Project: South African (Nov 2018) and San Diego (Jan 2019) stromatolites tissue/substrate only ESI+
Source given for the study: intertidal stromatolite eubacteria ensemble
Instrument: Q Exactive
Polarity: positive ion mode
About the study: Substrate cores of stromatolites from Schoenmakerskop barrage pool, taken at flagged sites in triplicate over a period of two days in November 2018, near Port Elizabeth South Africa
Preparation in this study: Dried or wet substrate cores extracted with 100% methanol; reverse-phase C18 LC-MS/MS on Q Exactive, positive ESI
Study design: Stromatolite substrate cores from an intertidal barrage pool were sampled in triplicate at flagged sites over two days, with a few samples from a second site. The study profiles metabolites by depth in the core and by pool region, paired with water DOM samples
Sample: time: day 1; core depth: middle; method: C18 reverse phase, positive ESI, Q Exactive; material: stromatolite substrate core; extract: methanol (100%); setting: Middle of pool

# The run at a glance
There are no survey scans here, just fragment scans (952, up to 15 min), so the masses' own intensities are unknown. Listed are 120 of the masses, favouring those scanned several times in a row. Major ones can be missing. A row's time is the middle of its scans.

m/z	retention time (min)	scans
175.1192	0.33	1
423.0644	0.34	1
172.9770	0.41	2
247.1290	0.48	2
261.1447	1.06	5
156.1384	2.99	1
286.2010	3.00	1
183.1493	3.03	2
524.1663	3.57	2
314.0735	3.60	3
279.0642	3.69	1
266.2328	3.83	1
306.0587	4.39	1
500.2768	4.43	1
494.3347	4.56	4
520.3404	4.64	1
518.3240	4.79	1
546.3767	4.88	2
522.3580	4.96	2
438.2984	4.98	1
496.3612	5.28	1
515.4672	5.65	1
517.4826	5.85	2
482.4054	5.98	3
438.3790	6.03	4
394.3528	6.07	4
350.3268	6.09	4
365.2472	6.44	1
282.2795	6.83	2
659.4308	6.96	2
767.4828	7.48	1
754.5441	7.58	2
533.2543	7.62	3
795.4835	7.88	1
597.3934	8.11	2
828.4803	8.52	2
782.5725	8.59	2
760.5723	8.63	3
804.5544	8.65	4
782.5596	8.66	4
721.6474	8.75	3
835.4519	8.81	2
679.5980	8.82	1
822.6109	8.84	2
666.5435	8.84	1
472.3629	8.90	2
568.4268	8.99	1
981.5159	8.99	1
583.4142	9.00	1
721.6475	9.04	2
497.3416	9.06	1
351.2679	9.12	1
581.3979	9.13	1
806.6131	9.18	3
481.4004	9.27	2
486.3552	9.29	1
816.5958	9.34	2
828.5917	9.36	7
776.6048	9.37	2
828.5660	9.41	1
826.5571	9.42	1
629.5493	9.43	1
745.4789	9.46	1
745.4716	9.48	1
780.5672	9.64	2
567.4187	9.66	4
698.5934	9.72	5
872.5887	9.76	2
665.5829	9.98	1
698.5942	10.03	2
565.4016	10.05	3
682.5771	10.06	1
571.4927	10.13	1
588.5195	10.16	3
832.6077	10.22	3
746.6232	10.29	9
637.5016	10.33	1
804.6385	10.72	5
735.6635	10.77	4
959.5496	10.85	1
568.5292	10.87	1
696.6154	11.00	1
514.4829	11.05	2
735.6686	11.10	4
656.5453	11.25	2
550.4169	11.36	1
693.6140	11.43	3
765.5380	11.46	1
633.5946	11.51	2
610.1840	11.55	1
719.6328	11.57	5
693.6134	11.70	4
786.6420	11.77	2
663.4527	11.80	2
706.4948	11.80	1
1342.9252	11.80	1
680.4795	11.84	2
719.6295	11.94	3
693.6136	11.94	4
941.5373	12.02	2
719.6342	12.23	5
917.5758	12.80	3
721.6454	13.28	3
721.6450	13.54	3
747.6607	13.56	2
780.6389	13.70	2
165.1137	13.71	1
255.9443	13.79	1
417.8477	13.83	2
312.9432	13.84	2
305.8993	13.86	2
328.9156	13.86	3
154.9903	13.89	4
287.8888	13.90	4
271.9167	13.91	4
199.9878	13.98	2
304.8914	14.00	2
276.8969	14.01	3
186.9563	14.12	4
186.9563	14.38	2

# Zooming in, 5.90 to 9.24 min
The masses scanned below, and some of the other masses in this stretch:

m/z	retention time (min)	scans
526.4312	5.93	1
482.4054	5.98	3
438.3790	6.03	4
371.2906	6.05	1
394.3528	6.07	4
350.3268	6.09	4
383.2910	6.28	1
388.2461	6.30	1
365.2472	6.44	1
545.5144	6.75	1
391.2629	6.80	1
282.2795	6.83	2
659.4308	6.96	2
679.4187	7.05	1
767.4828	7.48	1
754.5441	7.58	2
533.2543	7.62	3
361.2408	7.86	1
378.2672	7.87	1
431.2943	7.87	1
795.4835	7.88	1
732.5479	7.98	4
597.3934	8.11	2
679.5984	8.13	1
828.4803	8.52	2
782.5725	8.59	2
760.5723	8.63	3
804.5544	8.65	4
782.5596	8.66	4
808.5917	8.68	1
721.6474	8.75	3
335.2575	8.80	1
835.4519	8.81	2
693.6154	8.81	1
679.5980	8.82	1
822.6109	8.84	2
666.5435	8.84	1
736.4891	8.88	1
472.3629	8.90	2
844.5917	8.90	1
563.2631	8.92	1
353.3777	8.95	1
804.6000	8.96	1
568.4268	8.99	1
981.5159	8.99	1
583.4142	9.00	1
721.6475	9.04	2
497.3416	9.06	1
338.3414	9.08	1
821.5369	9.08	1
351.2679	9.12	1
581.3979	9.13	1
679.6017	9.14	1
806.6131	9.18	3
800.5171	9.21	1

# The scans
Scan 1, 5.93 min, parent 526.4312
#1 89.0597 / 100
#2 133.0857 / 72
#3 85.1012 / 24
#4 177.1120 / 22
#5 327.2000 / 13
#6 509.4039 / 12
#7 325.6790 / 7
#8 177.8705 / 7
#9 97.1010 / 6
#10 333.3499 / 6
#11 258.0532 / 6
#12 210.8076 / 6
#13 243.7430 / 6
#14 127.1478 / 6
C27H60NO8+; most likely C27H56O8 as [M+NH4]+. No structure assigned. Estimated probability 0.95.
Chance of each structure for C27H56O8 [M+NH4]+: CCCCCCCCCCCCCOCCOCCOCCOCCOCCOCCOCCO 0.19 | CCCCCCCCCCCC(C)OCCOCCOCCOCCOCCOCCOCCO (in silico) 0.10 | not listed 0.71
Assigned peaks: 85.1012 C6H13+ | 97.1010 C7H13+ | 127.1478 C9H19+ | 327.2000 C14H31O8+ | 333.3499 C24H45+ | 509.4039 C27H57O8+ (loss of NH3)

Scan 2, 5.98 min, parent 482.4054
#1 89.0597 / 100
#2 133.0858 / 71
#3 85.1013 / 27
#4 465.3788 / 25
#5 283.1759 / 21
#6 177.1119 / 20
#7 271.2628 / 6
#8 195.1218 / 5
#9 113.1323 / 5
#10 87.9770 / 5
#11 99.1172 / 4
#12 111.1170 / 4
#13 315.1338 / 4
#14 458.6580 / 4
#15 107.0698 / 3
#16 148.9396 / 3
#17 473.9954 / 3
C25H56NO7+; most likely C25H52O7 as [M+NH4]+. No structure assigned. Estimated probability 0.97. Likely class: Organooxygen compounds.
Assigned peaks: 85.1013 C6H13+ | 99.1172 C7H15+ | 113.1323 C8H17+ | 195.1218 C8H19O5+ | 283.1759 C12H27O7+ | 465.3788 C25H53O7+ (loss of NH3)

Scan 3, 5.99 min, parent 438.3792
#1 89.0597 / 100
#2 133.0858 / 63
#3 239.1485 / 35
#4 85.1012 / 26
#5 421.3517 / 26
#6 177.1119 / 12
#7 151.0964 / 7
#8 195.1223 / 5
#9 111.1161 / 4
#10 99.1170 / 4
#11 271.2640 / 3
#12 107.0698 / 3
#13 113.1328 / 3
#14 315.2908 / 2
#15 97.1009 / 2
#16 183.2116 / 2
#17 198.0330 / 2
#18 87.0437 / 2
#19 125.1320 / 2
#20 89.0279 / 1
C23H52NO6+; most likely C23H48O6 as [M+NH4]+. No structure assigned. Estimated probability 0.99. Likely class: Organooxygen compounds.
Assigned peaks: 85.1012 C6H13+ | 111.1161 C8H15+ | 151.0964 C6H15O4+ | 195.1223 C8H19O5+ | 239.1485 C10H23O6+ | 421.3517 C23H49O6+ (loss of NH3)

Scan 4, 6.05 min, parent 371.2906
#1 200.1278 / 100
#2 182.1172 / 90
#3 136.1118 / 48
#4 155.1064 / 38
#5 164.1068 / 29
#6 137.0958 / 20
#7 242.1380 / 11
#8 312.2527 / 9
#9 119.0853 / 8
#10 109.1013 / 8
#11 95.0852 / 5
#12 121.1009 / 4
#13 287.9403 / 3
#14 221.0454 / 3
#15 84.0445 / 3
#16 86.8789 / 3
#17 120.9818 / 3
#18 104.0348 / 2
Composition C20H39N2O4+; not identified further. Estimated probability 1.00. Likely class: Fatty Acyls.
Assigned peaks: 95.0852 C7H11+ | 109.1013 C8H13+ | 119.0853 C9H11+ | 136.1118 C9H14N+ | 137.0958 C9H13O+ | 155.1064 C9H15O2+ | 164.1068 C10H14NO+ | 182.1172 C10H16NO2+ | 200.1278 C10H18NO3+ | 242.1380 C12H20NO4+ | 312.2527 C18H34NO3+ (loss of C2H5NO)

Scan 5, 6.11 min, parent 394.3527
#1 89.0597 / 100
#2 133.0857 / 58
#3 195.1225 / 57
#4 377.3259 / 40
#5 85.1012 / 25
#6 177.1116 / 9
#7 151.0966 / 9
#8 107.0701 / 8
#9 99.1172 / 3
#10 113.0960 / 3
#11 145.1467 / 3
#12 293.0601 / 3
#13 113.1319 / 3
C21H48NO5+; most likely C21H44O5 as [M+NH4]+. No structure assigned. Estimated probability 0.95. Likely class: Organooxygen compounds.
Chance of each structure for C21H44O5 [M+NH4]+: 2-[2-[2-(2-tridecoxyethoxy)ethoxy]ethoxy]ethanol, CCCCCCCCCCCCCOCCOCCOCCOCCO 0.13 | 2-[2-[2-(2-tridecan-7-yloxyethoxy)ethoxy]ethoxy]ethanol, CCCCCCC(CCCCCC)OCCOCCOCCOCCO 0.06 | CCCCCCCCCCCC(C)OCCOCCOCCOCCO (in silico) 0.04 | not listed 0.77
Assigned peaks: 85.1012 C6H13+ | 107.0701 C4H11O3+ | 151.0966 C6H15O4+ | 195.1225 C8H19O5+ | 377.3259 C21H45O5+ (loss of NH3)

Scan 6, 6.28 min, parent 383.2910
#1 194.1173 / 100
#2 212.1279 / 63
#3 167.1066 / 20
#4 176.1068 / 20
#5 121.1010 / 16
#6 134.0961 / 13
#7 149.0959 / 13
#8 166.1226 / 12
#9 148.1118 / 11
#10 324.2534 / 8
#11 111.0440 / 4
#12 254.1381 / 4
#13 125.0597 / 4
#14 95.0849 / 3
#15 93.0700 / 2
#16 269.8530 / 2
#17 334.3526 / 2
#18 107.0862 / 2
C21H39N2O4+; most likely C21H35NO4 as [M+NH4]+. No structure assigned. Estimated probability 0.98.
Assigned peaks: 111.0440 C6H7O2+ | 121.1010 C9H13+ | 134.0961 C9H12N+ | 148.1118 C10H14N+ | 149.0959 C10H13O+ | 166.1226 C10H16NO+ | 167.1066 C10H15O2+ | 176.1068 C11H14NO+ | 194.1173 C11H16NO2+ | 212.1279 C11H18NO3+ | 254.1381 C13H20NO4+ | 324.2534 C19H34NO3+ (loss of C2H5NO)

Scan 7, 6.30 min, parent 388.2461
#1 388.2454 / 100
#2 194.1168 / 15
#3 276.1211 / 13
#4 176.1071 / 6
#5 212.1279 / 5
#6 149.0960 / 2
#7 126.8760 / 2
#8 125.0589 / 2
Appears at about the same time as scan 6, and the two masses fit one molecule, C21H35NO4, as [M+NH4]+ there and [M+Na]+ here. The ion is then C21H35NNaO4+.
Assigned peaks: 125.0589 C7H9O2+ | 149.0960 C10H13O+ | 176.1071 C11H14NO+ | 194.1168 C11H16NO2+ | 212.1279 C11H18NO3+ | 276.1211 C13H19NNaO4+ | 388.2454 C21H35NNaO4+ precursor

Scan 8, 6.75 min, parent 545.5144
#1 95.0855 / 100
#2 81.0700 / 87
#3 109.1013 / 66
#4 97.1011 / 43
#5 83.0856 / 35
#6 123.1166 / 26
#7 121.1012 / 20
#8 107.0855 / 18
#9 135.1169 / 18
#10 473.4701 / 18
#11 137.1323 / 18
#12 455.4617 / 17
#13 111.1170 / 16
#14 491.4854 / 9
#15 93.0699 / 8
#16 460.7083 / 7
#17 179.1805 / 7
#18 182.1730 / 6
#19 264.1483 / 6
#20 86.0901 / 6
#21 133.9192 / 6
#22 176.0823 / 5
C33H69O5+; most likely C33H68O5 as [M+H]+. No structure assigned. Estimated probability 0.97.
Assigned peaks: 81.0700 C6H9+ | 83.0856 C6H11+ | 93.0699 C7H9+ | 95.0855 C7H11+ | 97.1011 C7H13+ | 107.0855 C8H11+ | 109.1013 C8H13+ | 111.1170 C8H15+ | 121.1012 C9H13+ | 123.1166 C9H15+ | 135.1169 C10H15+ | 137.1323 C10H17+ | 455.4617 C33H59+ | 473.4701 C33H61O+

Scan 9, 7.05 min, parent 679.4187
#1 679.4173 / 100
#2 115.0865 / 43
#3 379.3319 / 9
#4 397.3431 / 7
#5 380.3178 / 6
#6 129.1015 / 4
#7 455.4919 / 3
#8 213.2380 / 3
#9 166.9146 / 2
Best ion formula, uncertain: C39H60NaO8+. Another ion of the same compound would help confirm this.

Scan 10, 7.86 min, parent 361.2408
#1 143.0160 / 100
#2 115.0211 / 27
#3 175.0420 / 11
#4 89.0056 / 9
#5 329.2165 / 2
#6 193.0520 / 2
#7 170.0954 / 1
Tentatively methyl 3-(3-dodecoxy-3-oxopropyl)sulfanylpropanoate, CCCCCCCCCCCCOC(=O)CCSCCC(=O)OC or a related isomer (C19H36O4S, [M+H]+). Estimated probability 0.51.
Assigned peaks: 89.0056 C3H5OS+ | 115.0211 C5H7OS+ | 143.0160 C6H7O2S+ | 175.0420 C7H11O3S+

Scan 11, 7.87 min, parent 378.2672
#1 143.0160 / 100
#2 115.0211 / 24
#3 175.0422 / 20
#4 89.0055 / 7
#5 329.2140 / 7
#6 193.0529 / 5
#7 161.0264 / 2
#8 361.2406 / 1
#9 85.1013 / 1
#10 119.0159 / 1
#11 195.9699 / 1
Elutes with scan 10, and together they fit one molecule, C19H36O4S, as [M+H]+ there and [M+NH4]+ here. So this ion is probably C19H40NO4S+.
Assigned peaks: 89.0055 C3H5OS+ | 115.0211 C5H7OS+ | 143.0160 C6H7O2S+ | 175.0422 C7H11O3S+ | 193.0529 C7H13O4S+ | 329.2140 C18H33O3S+

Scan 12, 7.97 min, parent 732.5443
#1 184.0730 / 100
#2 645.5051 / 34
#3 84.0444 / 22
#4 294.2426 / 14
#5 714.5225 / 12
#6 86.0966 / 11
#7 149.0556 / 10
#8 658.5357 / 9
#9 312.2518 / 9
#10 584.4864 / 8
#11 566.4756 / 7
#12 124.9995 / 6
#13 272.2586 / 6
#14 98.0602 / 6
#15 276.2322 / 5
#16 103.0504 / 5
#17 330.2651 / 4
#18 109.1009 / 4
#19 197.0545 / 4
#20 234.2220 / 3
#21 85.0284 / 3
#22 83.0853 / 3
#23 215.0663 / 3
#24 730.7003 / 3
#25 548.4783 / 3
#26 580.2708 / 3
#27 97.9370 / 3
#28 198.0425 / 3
Low-mass fragments fit 98.0602 C5H8NO+, 86.0966 C5H12N+, 84.0444 C4H6NO+. Often a marker: 84.0444 (glutamate or glutamine fragment); isomers are possible. Formula: undetermined. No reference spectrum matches.

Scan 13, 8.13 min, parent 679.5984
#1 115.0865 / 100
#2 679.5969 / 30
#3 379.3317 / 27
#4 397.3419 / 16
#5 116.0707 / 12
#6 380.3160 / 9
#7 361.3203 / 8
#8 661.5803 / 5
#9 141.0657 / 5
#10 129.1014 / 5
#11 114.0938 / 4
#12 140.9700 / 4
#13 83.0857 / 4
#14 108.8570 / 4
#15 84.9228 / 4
C41H79N2O5+; most likely C41H78N2O5 as [M+H]+. No structure assigned. Estimated probability 0.96. Likely class: Carboxylic acids and derivatives.
Chance of each structure for C41H78N2O5 [M+H]+: CCCCCCCCC=CCCCCCCCC(=O)OC(CCCCCCCCCCCCCCC)CC(=O)NC(CCCN)C(=O)O (in silico) 0.10 | CCCCCCCCC=CCCCCCCCC(=O)OC(CCCCCCCCC)CCCCCCCC(=O)NC(CCCN)C(=O)O 0.10 | not listed 0.80
Assigned peaks: 115.0865 C5H11N2O+ | 116.0707 C5H10NO2+ | 129.1014 C6H13N2O+ | 141.0657 C6H9N2O2+ | 361.3203 C23H41N2O+ | 379.3317 C23H43N2O2+ | 380.3160 C23H42NO3+ | 397.3419 C23H45N2O3+ | 679.5969 C41H79N2O5+ precursor

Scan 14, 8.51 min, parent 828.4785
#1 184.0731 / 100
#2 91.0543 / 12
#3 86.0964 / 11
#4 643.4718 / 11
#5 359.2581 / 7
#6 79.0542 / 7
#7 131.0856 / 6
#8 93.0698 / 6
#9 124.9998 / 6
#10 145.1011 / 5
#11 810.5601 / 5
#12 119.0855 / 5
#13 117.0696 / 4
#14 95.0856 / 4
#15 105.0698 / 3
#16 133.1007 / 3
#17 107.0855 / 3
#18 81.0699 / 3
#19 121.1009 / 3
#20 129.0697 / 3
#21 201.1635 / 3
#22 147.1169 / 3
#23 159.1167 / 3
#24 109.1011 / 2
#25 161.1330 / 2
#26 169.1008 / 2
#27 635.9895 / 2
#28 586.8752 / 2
Tentatively the lipid PS 40:10 (C46H70NO10P, [M+H]+). Estimated probability 0.51.
Assigned peaks: 79.0542 C6H7+ | 86.0964 C5H12N+ | 91.0543 C7H7+ | 93.0698 C7H9+ | 117.0696 C9H9+ | 119.0855 C9H11+ | 124.9998 C2H6O4P+ | 131.0856 C10H11+ | 145.1011 C11H13+ | 184.0731 C5H15NO4P+ | 359.2581 C23H35O3+

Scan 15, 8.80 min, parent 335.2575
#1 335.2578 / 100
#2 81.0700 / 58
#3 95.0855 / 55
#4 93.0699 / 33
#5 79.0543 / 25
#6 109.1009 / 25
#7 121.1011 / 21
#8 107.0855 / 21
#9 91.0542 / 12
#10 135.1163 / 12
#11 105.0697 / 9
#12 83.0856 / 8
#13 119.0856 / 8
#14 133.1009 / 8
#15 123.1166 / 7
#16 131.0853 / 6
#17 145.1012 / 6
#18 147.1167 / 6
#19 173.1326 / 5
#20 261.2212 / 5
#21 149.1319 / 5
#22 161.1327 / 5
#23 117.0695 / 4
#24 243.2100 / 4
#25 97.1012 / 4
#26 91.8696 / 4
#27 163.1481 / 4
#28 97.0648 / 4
Composition C21H35O3+; not identified further. Estimated probability 1.00.
Assigned peaks: 79.0543 C6H7+ | 81.0700 C6H9+ | 83.0856 C6H11+ | 91.0542 C7H7+ | 93.0699 C7H9+ | 95.0855 C7H11+ | 97.0648 C6H9O+ | 97.1012 C7H13+ | 105.0697 C8H9+ | 107.0855 C8H11+ | 109.1009 C8H13+ | 117.0695 C9H9+ | 119.0856 C9H11+ | 121.1011 C9H13+ | 123.1166 C9H15+ | 131.0853 C10H11+ | 133.1009 C10H13+ | 135.1163 C10H15+ | 145.1012 C11H13+ | 147.1167 C11H15+ | 149.1319 C11H17+ | 161.1327 C12H17+ | 163.1481 C12H19+ | 173.1326 C13H17+ | 243.2100 C18H27+ (loss of C3H8O3) | 261.2212 C18H29O+ (loss of C3H6O2) | 335.2578 C21H35O3+ precursor

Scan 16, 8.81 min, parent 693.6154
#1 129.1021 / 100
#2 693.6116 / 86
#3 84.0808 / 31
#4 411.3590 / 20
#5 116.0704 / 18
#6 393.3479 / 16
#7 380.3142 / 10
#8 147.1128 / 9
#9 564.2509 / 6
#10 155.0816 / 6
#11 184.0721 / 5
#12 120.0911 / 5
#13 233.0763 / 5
C42H81N2O5+; most likely C42H80N2O5 as [M+H]+. No structure assigned. Estimated probability 0.93. Likely class: Carboxylic acids and derivatives.
Chance of each structure for C42H80N2O5 [M+H]+: CCCCCCCCC=CCCCCCCCC(=O)OC(CCCCCCCCCC)CCCCCCCC(=O)NC(CCCN)C(=O)O 0.16 | CCCCCCCCC=CCCCCCCCC(=O)OC(CCCCCCCCCCCCCCCC)CC(=O)NC(CCCN)C(=O)O (in silico) 0.06 | CCCCCCCCCCCCCCCC(CC(=O)NC(CCCN)C(=O)O)OC(=O)CCCCCCCCCC1CC1CCCCCC 0.05 | not listed 0.73
Assigned peaks: 84.0808 C5H10N+ | 116.0704 C5H10NO2+ | 129.1021 C6H13N2O+ | 147.1128 C6H15N2O2+ | 155.0816 C7H11N2O2+ | 380.3142 C23H42NO3+ | 393.3479 C24H45N2O2+ | 411.3590 C24H47N2O3+ | 693.6116 C42H81N2O5+ precursor

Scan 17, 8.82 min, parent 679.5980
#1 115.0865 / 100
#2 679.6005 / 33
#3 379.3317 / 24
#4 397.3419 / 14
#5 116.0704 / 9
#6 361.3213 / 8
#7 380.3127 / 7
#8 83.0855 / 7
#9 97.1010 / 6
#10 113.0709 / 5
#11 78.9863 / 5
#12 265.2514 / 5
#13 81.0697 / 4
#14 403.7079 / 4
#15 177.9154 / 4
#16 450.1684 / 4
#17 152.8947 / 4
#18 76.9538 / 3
C41H79N2O5+; most likely C41H78N2O5 as [M+H]+. No structure assigned. Estimated probability 0.95.
Chance of each structure for C41H78N2O5 [M+H]+: CCCCCCCCC=CCCCCCCCC(=O)OC(CCCCCCCCCCCCCCC)CC(=O)NC(CCCN)C(=O)O (in silico) 0.10 | CCCCCCCCC=CCCCCCCCC(=O)OC(CCCCCCCCC)CCCCCCCC(=O)NC(CCCN)C(=O)O 0.10 | not listed 0.80
Assigned peaks: 81.0697 C6H9+ | 83.0855 C6H11+ | 97.1010 C7H13+ | 113.0709 C5H9N2O+ | 115.0865 C5H11N2O+ | 116.0704 C5H10NO2+ | 265.2514 C18H33O+ | 361.3213 C23H41N2O+ | 379.3317 C23H43N2O2+ | 397.3419 C23H45N2O3+ | 679.6005 C41H79N2O5+ precursor

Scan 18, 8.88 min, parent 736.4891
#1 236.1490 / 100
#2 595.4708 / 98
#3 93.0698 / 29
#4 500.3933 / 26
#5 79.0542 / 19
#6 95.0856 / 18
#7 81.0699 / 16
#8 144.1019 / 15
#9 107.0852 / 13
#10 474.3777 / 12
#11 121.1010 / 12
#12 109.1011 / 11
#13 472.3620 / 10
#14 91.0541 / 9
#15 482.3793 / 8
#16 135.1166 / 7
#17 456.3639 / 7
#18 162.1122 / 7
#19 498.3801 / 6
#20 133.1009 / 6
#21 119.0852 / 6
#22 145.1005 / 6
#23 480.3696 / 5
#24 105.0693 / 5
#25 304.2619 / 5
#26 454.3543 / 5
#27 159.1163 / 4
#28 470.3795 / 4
Level 3: PE 36:6 | C41H70NO8P | [M+H]+.
Assigned peaks: 79.0542 C6H7+ | 81.0699 C6H9+ | 91.0541 C7H7+ | 93.0698 C7H9+ | 95.0856 C7H11+ | 105.0693 C8H9+ | 107.0852 C8H11+ | 109.1011 C8H13+ | 119.0852 C9H11+ | 121.1010 C9H13+ | 133.1009 C10H13+ | 135.1166 C10H15+ | 144.1019 C7H14NO2+ | 145.1005 C11H13+ | 159.1163 C12H15+ | 162.1122 C7H16NO3+ | 236.1490 C10H22NO5+ | 304.2619 C20H34NO+ | 454.3543 C26H48NO5+ | 480.3696 C28H50NO5+ | 595.4708 C39H63O4+

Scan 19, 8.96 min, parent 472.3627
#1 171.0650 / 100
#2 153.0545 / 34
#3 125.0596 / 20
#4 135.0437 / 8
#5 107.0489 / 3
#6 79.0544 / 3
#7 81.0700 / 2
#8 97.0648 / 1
C26H50NO6+; most likely C26H46O6 as [M+NH4]+. No structure assigned. Estimated probability 0.92.
Assigned peaks: 125.0596 C7H9O2+ | 135.0437 C8H7O2+ | 153.0545 C8H9O3+ | 171.0650 C8H11O4+

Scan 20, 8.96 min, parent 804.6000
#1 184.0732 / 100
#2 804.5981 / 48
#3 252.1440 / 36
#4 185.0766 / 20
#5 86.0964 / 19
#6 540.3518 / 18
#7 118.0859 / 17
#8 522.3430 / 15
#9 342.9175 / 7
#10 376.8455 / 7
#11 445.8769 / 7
Low-mass fragments fit 118.0859 C5H12NO2+, 86.0964 C5H12N+. Formula: undetermined. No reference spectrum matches.

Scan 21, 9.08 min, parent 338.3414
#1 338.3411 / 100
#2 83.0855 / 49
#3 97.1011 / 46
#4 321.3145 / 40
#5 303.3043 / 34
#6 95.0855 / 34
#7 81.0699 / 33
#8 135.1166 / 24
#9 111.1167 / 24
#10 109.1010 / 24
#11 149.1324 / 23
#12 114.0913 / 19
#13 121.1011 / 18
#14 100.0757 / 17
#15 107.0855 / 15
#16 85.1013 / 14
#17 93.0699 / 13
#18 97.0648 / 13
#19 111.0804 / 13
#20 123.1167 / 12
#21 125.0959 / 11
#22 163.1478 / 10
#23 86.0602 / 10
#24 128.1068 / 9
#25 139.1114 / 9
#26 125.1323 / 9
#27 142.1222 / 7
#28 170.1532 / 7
C22H44NO+; most likely C22H43NO as [M+H]+. No structure assigned. Estimated probability 0.96. Likely class: Fatty Acyls.
Assigned peaks: 81.0699 C6H9+ | 83.0855 C6H11+ | 85.1013 C6H13+ | 86.0602 C4H8NO+ | 93.0699 C7H9+ | 95.0855 C7H11+ | 97.0648 C6H9O+ | 97.1011 C7H13+ | 100.0757 C5H10NO+ | 107.0855 C8H11+ | 109.1010 C8H13+ | 111.0804 C7H11O+ | 111.1167 C8H15+ | 114.0913 C6H12NO+ | 121.1011 C9H13+ | 123.1167 C9H15+ | 125.0959 C8H13O+ | 125.1323 C9H17+ | 128.1068 C7H14NO+ | 135.1166 C10H15+ | 139.1114 C9H15O+ | 142.1222 C8H16NO+ | 149.1324 C11H17+ | 163.1478 C12H19+ | 170.1532 C10H20NO+ | 303.3043 C22H39+ (loss of H2O + NH3) | 321.3145 C22H41O+ (loss of NH3) | 338.3411 C22H44NO+ precursor

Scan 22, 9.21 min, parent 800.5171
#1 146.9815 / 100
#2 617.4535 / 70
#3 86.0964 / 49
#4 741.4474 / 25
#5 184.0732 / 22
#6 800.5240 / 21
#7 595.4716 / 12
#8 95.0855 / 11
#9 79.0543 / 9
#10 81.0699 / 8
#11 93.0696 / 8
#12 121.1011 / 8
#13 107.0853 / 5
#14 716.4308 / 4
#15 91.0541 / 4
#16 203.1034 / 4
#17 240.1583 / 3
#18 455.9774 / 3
C44H76NNaO8P+; most likely C44H76NO8P as [M+Na]+. No structure assigned. Estimated probability 0.95. Likely class: Glycerophospholipids.
Assigned peaks: 79.0543 C6H7+ | 81.0699 C6H9+ | 86.0964 C5H12N+ | 93.0696 C7H9+ | 95.0855 C7H11+ | 107.0853 C8H11+ | 121.1011 C9H13+ | 146.9815 C2H5NaO4P+ | 741.4474 C41H67NaO8P+ (loss of C3H9N) | 800.5240 C44H76NNaO8P+ precursor

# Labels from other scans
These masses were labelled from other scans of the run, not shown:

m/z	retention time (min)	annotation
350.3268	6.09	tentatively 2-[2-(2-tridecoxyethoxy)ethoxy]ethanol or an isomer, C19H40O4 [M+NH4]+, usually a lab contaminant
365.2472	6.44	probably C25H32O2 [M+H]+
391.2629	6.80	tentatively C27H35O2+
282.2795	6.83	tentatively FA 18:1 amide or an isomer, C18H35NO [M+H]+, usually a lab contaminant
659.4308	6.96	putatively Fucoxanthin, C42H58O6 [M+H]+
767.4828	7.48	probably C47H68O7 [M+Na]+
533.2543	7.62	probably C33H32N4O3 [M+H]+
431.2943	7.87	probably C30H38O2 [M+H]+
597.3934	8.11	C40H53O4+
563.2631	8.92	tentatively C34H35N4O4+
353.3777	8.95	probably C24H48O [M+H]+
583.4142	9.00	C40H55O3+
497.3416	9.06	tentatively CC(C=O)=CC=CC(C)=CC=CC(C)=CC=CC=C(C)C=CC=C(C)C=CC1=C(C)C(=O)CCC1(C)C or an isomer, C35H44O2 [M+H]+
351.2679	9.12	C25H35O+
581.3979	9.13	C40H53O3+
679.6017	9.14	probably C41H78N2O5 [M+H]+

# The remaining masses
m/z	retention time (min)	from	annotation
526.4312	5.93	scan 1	probably C27H56O8 [M+NH4]+, in a PEG-type series, so probably a contaminant
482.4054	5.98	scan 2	probably C25H52O7 [M+NH4]+, in a PEG-type series, so probably a contaminant
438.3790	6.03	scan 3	probably C23H48O6 [M+NH4]+, in a PEG-type series, so probably a contaminant
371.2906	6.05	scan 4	C20H39N2O4+
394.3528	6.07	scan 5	probably C21H44O5 [M+NH4]+, in a PEG-type series, so probably a contaminant
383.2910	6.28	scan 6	probably C21H35NO4 [M+NH4]+
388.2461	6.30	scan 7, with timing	probably [M+Na]+ of the molecule that gives 383.2910 (C21H35NO4)
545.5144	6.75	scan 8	probably C33H68O5 [M+H]+
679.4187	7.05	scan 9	tentatively C39H60NaO8+
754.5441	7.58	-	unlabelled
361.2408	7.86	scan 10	tentatively methyl 3-(3-dodecoxy-3-oxopropyl)sulfanylpropanoate or an isomer, C19H36O4S [M+H]+, usually a lab contaminant
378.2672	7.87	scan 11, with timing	probably [M+NH4]+ of the molecule that gives 361.2408 (C19H36O4S), usually a lab contaminant
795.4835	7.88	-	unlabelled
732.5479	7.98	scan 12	unlabelled
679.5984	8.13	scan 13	probably C41H78N2O5 [M+H]+
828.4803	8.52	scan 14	tentatively PS 40:10, C46H70NO10P [M+H]+
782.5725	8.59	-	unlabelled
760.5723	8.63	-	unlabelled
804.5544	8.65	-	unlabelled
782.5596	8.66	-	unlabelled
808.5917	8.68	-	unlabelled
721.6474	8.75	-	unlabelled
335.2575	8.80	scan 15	C21H35O3+
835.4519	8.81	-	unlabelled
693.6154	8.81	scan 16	probably C42H80N2O5 [M+H]+
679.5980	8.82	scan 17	probably C41H78N2O5 [M+H]+
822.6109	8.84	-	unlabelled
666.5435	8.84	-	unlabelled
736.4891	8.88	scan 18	PE 36:6, C41H70NO8P [M+H]+
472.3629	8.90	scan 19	probably C26H46O6 [M+NH4]+
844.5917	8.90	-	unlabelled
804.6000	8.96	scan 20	unlabelled
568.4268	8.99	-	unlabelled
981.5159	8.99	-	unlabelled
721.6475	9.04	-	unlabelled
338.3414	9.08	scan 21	probably C22H43NO [M+H]+
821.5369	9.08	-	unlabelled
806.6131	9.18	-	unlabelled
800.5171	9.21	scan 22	probably C44H76NO8P [M+Na]+

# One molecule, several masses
- At 6.28 min, 2 masses probably come from one molecule, C21H35NO4: 383.2910 [M+NH4]+ and 388.2461 [M+Na]+.
- At 7.86 min, 2 masses probably come from one molecule, tentatively methyl 3-(3-dodecoxy-3-oxopropyl)sulfanylpropanoate or an isomer (C19H36O4S), usually a lab contaminant: 361.2408 [M+H]+ and 378.2672 [M+NH4]+.